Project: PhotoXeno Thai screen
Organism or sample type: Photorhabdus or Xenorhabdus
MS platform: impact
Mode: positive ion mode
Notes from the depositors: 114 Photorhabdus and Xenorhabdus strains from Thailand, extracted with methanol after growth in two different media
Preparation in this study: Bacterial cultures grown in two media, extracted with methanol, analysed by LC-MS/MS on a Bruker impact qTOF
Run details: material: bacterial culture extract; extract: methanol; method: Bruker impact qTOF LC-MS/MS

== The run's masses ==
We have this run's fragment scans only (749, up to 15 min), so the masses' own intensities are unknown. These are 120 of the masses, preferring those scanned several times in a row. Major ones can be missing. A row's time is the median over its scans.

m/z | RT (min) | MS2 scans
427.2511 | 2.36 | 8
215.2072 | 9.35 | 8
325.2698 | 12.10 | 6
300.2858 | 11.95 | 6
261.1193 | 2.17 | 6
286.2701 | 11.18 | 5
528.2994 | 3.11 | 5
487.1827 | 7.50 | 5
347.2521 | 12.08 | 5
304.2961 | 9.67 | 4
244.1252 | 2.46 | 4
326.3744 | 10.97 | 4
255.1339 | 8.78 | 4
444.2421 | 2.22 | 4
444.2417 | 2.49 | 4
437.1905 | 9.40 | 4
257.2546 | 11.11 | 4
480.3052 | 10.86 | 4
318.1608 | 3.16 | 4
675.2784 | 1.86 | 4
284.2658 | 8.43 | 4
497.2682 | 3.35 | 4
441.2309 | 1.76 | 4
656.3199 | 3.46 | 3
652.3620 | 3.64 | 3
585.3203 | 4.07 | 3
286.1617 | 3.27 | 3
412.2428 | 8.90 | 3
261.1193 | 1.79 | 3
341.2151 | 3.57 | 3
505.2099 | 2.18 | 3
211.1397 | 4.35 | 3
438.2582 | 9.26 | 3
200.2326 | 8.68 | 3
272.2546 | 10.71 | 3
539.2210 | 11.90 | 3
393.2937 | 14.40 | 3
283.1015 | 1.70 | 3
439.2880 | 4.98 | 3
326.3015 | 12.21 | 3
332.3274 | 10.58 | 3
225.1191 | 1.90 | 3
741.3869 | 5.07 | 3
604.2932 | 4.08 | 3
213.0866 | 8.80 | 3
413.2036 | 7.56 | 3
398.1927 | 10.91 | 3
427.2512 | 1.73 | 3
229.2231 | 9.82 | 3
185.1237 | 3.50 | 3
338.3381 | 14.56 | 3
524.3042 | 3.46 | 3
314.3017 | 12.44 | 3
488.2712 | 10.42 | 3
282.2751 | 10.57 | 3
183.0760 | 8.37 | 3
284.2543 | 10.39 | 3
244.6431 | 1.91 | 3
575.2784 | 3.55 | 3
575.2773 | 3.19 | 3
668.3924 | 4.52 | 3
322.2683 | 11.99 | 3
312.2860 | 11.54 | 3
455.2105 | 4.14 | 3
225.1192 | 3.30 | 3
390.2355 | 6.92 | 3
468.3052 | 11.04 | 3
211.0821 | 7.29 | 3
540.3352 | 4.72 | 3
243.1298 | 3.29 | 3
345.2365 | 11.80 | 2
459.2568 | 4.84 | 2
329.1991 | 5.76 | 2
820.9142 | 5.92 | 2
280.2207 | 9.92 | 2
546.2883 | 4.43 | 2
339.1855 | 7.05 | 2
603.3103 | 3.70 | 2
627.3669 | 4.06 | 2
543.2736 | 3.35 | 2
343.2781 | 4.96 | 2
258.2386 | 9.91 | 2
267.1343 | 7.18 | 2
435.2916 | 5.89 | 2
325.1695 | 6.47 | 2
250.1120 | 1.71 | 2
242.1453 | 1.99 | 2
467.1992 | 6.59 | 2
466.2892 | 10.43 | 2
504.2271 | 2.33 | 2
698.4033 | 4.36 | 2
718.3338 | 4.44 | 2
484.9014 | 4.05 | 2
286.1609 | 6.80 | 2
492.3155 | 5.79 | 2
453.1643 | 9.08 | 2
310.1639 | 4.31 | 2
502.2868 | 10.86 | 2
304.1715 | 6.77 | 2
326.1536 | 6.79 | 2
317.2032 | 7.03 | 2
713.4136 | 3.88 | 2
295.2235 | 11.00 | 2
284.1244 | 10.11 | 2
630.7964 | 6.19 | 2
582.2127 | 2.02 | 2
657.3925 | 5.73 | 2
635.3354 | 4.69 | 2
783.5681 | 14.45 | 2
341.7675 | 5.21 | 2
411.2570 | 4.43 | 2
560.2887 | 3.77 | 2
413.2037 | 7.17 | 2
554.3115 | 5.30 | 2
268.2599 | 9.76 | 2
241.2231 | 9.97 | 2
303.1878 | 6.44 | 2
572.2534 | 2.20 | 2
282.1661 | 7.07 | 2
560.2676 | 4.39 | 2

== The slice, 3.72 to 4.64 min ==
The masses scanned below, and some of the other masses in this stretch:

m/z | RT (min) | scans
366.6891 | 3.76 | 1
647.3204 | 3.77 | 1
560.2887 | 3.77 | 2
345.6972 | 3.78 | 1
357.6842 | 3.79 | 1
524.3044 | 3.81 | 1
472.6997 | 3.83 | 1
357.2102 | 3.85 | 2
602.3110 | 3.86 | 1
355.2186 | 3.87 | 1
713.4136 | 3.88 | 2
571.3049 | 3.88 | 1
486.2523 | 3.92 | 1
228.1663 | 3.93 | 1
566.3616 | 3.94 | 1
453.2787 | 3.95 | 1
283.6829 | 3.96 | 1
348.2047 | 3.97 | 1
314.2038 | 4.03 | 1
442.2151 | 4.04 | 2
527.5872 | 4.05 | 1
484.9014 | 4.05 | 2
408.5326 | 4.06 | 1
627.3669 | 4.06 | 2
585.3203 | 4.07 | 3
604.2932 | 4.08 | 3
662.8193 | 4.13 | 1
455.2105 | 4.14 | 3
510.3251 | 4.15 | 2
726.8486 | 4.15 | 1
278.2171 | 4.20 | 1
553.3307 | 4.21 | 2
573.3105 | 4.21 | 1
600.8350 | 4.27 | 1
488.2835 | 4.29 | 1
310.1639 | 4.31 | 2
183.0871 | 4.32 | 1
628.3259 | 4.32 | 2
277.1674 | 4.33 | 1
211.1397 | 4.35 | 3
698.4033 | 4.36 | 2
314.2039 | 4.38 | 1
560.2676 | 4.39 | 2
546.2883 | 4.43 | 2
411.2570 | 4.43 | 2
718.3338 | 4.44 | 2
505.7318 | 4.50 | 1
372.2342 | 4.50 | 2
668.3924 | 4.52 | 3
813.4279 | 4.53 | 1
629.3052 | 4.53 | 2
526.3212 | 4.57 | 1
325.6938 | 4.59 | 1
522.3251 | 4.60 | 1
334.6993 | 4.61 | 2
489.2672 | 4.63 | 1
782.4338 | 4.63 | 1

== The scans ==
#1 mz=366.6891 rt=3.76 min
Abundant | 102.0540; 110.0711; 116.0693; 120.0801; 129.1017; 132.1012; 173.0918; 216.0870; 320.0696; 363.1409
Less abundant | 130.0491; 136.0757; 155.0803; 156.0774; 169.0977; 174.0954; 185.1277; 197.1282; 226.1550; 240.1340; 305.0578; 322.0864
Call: By mass alone: 116.0693 C5H10NO2+, 102.0540 C4H8NO2+. Formula: undetermined. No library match.

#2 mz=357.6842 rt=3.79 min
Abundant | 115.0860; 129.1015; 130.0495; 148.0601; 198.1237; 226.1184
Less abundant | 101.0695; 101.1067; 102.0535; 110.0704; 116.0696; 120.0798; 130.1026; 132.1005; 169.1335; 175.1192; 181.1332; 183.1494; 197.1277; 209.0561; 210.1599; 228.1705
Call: By mass alone: 116.0696 C5H10NO2+, 115.0860 C5H11N2O+, 102.0535 C4H8NO2+, 101.1067 C5H13N2+, 101.0695 C4H9N2O+. Formula: undetermined. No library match.

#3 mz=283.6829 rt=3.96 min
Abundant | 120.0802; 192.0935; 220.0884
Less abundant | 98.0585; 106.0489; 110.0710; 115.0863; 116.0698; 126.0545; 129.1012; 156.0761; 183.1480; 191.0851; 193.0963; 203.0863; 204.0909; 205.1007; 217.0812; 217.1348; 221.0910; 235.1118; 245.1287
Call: Formula: undetermined. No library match.

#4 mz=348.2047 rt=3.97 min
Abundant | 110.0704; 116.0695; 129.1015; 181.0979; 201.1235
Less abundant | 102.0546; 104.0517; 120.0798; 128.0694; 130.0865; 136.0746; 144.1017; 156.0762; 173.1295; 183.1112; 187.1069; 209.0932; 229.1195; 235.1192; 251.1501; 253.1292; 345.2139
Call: By mass alone: 116.0695 C5H10NO2+, 102.0546 C4H8NO2+. Formula: undetermined. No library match.

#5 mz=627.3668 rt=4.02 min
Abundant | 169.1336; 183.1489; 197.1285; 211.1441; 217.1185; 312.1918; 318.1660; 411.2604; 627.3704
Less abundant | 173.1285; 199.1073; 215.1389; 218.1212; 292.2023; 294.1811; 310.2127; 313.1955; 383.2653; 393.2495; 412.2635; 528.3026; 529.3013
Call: Peaks explained: 528.3026 C24H42N5O8+, 211.1441 C11H19N2O2+, 199.1073 C9H15N2O3+, 197.1285 C10H17N2O2+, 183.1489 C10H19N2O+, 169.1336 C9H17N2O+. [M+H]+ of C29H50N6O9; a weak lead is CCC(C)C(NC(=O)C1CCCN1C(=O)C(N)C(C)C)C(=O)NC(C(=O)N1CCCC1C(=O)NC(C(=O)O)C(C)O)C(C)O or something close to it. (p = 0.52).
Candidates for C29H50N6O9 [M+H]+, with the chance of each:
- 38% CCC(C)C(NC(=O)C1CCCN1C(=O)C(N)C(C)C)C(=O)NC(C(=O)N1CCCC1C(=O)NC(C(=O)O)C(C)O)C(C)O
- 4% CC(C)CC(NC(=O)C1CCCN1C(=O)C(N)C(C)C)C(=O)NC(C(=O)N1CCCC1C(=O)NC(C(=O)O)C(C)O)C(C)O (in silico)
- 58% none of these

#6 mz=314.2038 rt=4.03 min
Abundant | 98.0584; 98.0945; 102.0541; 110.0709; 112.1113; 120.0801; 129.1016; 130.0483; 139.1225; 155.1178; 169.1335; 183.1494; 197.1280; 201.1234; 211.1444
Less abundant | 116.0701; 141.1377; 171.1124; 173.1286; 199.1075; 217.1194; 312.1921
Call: Peaks explained: 201.1234 C9H17N2O3+, 183.1494 C10H19N2O+, 155.1178 C8H15N2O+, 139.1225 C8H15N2+. Ion C15H28N3O4+, likely [M+H]+ of C15H27N3O4; structure open. (p = 0.81)

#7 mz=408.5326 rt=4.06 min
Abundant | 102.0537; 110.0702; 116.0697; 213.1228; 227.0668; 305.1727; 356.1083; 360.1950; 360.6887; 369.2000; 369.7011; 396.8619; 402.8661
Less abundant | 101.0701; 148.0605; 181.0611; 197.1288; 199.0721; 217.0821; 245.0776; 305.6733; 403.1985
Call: By mass alone: 116.0697 C5H10NO2+, 102.0537 C4H8NO2+, 101.0701 C4H9N2O+. Formula: undetermined. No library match.

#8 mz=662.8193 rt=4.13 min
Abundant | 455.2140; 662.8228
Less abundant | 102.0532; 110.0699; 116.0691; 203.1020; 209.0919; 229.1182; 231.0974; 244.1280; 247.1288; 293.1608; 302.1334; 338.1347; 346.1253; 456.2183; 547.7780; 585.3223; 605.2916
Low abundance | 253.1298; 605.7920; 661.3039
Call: By mass alone: 116.0691 C5H10NO2+, 102.0532 C4H8NO2+. Formula: undetermined. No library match.

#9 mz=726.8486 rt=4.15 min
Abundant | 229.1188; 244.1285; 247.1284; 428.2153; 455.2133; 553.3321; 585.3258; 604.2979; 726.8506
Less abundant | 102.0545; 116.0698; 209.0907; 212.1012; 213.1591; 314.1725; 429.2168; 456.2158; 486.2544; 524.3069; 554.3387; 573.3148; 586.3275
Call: By mass alone: 116.0698 C5H10NO2+, 102.0545 C4H8NO2+. Formula: undetermined. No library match.

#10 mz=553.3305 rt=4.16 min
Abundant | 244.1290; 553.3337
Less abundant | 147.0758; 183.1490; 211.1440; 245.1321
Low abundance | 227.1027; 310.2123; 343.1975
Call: Assigned ions: 211.1440 C11H19N2O2+, 183.1490 C10H19N2O+, 147.0758 C5H11N2O3+. [M+H]+ of C26H44N6O7; a weak lead is CC(C)CC(N)C(=O)N1CCCC1C(=O)NC(C(=O)N1CCCC1C(=O)NC(CCC(N)=O)C(=O)O)C(C)C or something close to it. (p = 0.54)

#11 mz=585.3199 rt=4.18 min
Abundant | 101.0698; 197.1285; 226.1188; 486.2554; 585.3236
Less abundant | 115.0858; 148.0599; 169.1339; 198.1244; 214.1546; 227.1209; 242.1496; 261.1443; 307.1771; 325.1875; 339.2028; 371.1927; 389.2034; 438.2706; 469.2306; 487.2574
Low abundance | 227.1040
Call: Assigned product ions: 486.2554 C21H36N5O8+, 101.0698 C4H9N2O+. [M+H]+ of C26H44N6O9; a weak lead is CC(C)CC(NC(=O)C(CCC(N)=O)NC(=O)C1CCCN1C(=O)C(N)C(C)C)C(=O)NC(CCC(=O)O)C(=O)O or something close to it. (p = 0.52).
Candidates for C26H44N6O9 [M+H]+, with the chance of each:
- 22% CC(C)CC(NC(=O)C(CCC(N)=O)NC(=O)C1CCCN1C(=O)C(N)C(C)C)C(=O)NC(CCC(=O)O)C(=O)O
- 4% CCC(C)C(NC(=O)C(CCC(N)=O)NC(=O)C1CCCN1C(=O)C(N)C(C)C)C(=O)NC(CCC(=O)O)C(=O)O (in silico)
- 74% none of these

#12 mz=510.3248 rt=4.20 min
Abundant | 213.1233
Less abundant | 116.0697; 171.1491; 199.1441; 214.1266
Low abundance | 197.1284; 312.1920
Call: Fragment formulas: 213.1233 C10H17N2O3+, 199.1441 C10H19N2O2+, 171.1491 C9H19N2O+, 116.0697 C5H10NO2+. Likely CC(C)C(N)C(=O)NC(C(=O)NC(C(=O)N1CCCC1C(=O)N1CCCC1C(=O)O)C(C)C)C(C)C or a close isomer (C25H43N5O6, [M+H]+). (p = 0.78)

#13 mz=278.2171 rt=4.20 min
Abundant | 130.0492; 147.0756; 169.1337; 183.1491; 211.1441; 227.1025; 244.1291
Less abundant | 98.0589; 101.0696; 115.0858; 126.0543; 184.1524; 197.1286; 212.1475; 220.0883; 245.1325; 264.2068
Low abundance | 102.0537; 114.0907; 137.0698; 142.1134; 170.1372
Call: By mass alone: 115.0858 C5H11N2O+, 101.0696 C4H9N2O+. Formula: undetermined. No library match.

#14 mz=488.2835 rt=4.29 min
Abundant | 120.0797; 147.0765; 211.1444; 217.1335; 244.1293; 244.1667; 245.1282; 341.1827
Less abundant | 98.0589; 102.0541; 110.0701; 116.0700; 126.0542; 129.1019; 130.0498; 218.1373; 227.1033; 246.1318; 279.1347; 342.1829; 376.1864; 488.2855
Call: By mass alone: 116.0700 C5H10NO2+, 102.0541 C4H8NO2+. Formula: undetermined. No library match.

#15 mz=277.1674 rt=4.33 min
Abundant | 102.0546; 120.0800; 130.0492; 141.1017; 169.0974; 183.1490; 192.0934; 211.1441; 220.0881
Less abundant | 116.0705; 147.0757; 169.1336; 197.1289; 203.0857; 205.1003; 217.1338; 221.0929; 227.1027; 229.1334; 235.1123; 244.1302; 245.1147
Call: By mass alone: 116.0705 C5H10NO2+, 102.0546 C4H8NO2+. Formula: undetermined. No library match.

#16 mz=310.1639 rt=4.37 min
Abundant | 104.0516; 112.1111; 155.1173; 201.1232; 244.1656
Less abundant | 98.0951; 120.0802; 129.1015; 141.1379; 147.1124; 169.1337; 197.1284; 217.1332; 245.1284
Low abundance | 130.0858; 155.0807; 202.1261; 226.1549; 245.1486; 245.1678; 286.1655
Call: By mass alone: 141.1379 C8H17N2+, 112.1111 C7H14N+, 98.0951 C6H12N+. Formula: undetermined. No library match.

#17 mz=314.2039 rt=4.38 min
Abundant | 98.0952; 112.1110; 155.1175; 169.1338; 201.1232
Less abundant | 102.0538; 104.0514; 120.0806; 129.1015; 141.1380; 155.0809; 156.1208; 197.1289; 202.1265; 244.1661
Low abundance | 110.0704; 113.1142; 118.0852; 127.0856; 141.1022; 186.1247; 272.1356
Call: Fragment formulas: 201.1232 C9H17N2O3+, 155.1175 C8H15N2O+. Ion C15H28N3O4+, likely [M+H]+ of C15H27N3O4; structure open. (p = 0.70)

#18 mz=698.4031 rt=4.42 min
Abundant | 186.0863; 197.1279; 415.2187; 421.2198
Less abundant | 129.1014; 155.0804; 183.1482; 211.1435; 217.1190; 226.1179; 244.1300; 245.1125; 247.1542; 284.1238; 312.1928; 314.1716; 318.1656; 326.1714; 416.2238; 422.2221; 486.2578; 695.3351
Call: Ion C32H56N7O10+, likely [M+H]+ of C32H55N7O10; structure open. This scan alone may not settle the call. (p = 0.73)

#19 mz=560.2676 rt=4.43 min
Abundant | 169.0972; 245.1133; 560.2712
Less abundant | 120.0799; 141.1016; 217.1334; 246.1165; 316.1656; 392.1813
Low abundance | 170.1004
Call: Fragments: 169.0972 C8H13N2O2+, 141.1016 C7H13N2O+. Likely CC(N)C(=O)N1CCCC1C(=O)NC(Cc1ccccc1)C(=O)N1CCCC1C(=O)NC(CCC(=O)O)C(=O)O or a close isomer (C27H37N5O8, [M+H]+). (p = 0.78)

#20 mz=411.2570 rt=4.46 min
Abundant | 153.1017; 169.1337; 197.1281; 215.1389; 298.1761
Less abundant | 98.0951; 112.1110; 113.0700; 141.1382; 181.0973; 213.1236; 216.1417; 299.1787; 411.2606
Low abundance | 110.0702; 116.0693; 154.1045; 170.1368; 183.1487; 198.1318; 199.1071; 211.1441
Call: Peaks explained: 215.1389 C10H19N2O3+, 197.1281 C10H17N2O2+, 169.1337 C9H17N2O+, 153.1017 C8H13N2O+. Ion C20H35N4O5+, likely [M+H]+ of C20H34N4O5; structure open. (p = 0.87)

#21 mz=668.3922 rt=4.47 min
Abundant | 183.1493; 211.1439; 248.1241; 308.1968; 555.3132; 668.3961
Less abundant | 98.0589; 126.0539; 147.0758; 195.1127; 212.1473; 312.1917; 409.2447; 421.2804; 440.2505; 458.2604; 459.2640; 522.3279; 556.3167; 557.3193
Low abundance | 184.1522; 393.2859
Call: Assigned ions: 211.1439 C11H19N2O2+, 183.1493 C10H19N2O+, 126.0539 C6H8NO2+, 98.0589 C5H8NO+. [M+H]+ of C31H53N7O9; a weak lead is CCC(C)C(N)C(=O)N1CCCC1C(=O)N1CCCC1C(=O)NC(CC(C)C)C(=O)NC(C(=O)NC(CCC(N)=O)C(=O)O)C(C)O or something close to it. (p = 0.52).
Candidates for C31H53N7O9 [M+H]+, with the chance of each:
- 24% CCC(C)C(N)C(=O)N1CCCC1C(=O)N1CCCC1C(=O)NC(CC(C)C)C(=O)NC(C(=O)NC(CCC(N)=O)C(=O)O)C(C)O
- 76% none of these

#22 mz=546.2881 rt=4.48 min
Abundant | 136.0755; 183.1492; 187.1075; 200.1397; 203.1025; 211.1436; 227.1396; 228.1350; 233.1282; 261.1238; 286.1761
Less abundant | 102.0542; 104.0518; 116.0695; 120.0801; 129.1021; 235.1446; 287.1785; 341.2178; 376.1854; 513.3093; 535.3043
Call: Ion C27H40N5O7+, likely [M+H]+ of C27H39N5O7; structure open. This scan alone may not settle the call. (p = 0.75)

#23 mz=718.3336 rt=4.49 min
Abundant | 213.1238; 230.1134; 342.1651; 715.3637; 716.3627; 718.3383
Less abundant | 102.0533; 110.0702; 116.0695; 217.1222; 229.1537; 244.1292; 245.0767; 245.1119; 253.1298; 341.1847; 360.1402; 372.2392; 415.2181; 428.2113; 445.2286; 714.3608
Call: By mass alone: 116.0695 C5H10NO2+, 102.0533 C4H8NO2+. Formula: undetermined. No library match.

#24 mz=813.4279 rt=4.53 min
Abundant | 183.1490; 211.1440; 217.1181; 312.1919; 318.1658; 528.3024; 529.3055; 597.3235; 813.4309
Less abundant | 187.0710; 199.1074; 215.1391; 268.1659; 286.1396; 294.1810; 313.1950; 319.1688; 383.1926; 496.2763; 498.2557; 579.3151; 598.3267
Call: Ion C36H61N8O13+, likely [M+H]+ of C36H60N8O13; structure open. This scan alone may not settle the call. (p = 0.76)

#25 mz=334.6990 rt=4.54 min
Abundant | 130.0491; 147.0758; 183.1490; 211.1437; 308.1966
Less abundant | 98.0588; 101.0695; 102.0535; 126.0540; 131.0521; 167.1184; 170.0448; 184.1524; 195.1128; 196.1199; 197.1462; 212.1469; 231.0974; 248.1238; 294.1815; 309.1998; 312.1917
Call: By mass alone: 102.0535 C4H8NO2+, 101.0695 C4H9N2O+. Formula: undetermined. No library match.

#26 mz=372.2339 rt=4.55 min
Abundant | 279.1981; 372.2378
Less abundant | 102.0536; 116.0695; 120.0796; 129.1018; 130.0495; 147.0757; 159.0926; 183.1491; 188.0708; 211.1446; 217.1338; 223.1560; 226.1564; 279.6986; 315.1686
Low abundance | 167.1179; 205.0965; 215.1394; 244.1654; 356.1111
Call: By mass alone: 116.0695 C5H10NO2+, 102.0536 C4H8NO2+. Formula: undetermined. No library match.

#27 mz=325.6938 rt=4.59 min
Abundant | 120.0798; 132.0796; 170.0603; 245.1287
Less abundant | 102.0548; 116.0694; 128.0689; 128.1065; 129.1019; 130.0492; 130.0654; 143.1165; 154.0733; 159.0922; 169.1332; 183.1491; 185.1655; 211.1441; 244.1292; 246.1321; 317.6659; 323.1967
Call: By mass alone: 116.0694 C5H10NO2+, 102.0548 C4H8NO2+. Formula: undetermined. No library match.

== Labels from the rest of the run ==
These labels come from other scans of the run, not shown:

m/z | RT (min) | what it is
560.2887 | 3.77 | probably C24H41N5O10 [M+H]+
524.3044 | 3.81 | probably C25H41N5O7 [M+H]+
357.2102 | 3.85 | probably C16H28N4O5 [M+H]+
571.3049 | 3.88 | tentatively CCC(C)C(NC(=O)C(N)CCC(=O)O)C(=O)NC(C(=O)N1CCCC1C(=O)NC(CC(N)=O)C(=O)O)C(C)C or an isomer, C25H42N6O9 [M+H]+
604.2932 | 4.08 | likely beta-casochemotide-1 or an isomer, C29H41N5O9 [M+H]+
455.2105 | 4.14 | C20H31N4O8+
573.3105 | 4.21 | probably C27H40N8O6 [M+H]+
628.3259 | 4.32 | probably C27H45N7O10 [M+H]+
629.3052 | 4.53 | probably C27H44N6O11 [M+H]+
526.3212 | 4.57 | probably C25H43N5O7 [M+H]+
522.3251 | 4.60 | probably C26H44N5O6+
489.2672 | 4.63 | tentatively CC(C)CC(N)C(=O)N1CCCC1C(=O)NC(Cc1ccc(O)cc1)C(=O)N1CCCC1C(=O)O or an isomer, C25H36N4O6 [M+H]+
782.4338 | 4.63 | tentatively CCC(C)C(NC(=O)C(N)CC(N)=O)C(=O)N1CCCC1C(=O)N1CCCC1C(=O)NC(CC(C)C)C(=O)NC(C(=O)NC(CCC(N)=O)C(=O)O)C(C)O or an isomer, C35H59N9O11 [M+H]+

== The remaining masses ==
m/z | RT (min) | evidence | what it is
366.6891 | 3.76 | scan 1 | not assigned
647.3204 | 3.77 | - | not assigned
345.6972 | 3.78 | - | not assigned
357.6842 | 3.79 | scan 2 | not assigned
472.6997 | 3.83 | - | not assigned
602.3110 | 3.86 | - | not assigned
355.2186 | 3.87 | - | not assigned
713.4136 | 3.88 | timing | probably [2M+H]+ of the molecule that gives 357.2102 (C16H28N4O5)
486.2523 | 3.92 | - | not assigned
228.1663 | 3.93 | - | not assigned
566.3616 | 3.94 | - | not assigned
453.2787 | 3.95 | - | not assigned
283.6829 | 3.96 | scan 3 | not assigned
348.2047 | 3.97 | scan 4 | not assigned
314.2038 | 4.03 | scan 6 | probably C15H27N3O4 [M+H]+
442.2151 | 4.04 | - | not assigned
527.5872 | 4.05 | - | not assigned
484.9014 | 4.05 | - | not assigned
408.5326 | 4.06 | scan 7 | not assigned
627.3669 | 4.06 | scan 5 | tentatively CCC(C)C(NC(=O)C1CCCN1C(=O)C(N)C(C)C)C(=O)NC(C(=O)N1CCCC1C(=O)NC(C(=O)O)C(C)O)C(C)O or an isomer, C29H50N6O9 [M+H]+
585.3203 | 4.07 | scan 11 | tentatively CC(C)CC(NC(=O)C(CCC(N)=O)NC(=O)C1CCCN1C(=O)C(N)C(C)C)C(=O)NC(CCC(=O)O)C(=O)O or an isomer, C26H44N6O9 [M+H]+
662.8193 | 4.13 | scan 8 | not assigned
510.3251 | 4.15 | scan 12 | likely CC(C)C(N)C(=O)NC(C(=O)NC(C(=O)N1CCCC1C(=O)N1CCCC1C(=O)O)C(C)C)C(C)C or an isomer, C25H43N5O6 [M+H]+
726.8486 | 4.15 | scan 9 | not assigned
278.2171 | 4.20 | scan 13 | not assigned
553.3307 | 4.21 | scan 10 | tentatively CC(C)CC(N)C(=O)N1CCCC1C(=O)NC(C(=O)N1CCCC1C(=O)NC(CCC(N)=O)C(=O)O)C(C)C or an isomer, C26H44N6O7 [M+H]+
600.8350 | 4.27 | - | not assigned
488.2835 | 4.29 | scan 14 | not assigned
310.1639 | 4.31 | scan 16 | not assigned
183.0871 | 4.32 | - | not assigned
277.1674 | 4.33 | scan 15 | not assigned
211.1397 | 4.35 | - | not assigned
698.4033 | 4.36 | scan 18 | probably C32H55N7O10 [M+H]+
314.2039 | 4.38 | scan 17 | probably C15H27N3O4 [M+H]+
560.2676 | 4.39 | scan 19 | likely CC(N)C(=O)N1CCCC1C(=O)NC(Cc1ccccc1)C(=O)N1CCCC1C(=O)NC(CCC(=O)O)C(=O)O or an isomer, C27H37N5O8 [M+H]+
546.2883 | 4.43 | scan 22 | probably C27H39N5O7 [M+H]+
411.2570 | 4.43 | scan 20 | probably C20H34N4O5 [M+H]+
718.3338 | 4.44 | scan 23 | not assigned
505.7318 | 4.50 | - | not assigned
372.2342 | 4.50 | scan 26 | not assigned
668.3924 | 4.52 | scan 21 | tentatively CCC(C)C(N)C(=O)N1CCCC1C(=O)N1CCCC1C(=O)NC(CC(C)C)C(=O)NC(C(=O)NC(CCC(N)=O)C(=O)O)C(C)O or an isomer, C31H53N7O9 [M+H]+
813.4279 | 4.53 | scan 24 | probably C36H60N8O13 [M+H]+
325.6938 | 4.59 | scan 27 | not assigned
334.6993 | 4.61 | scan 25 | not assigned

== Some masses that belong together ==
- At 3.85 min, 2 masses probably come from one molecule, C16H28N4O5: 357.2102 [M+H]+ and 713.4136 [2M+H]+.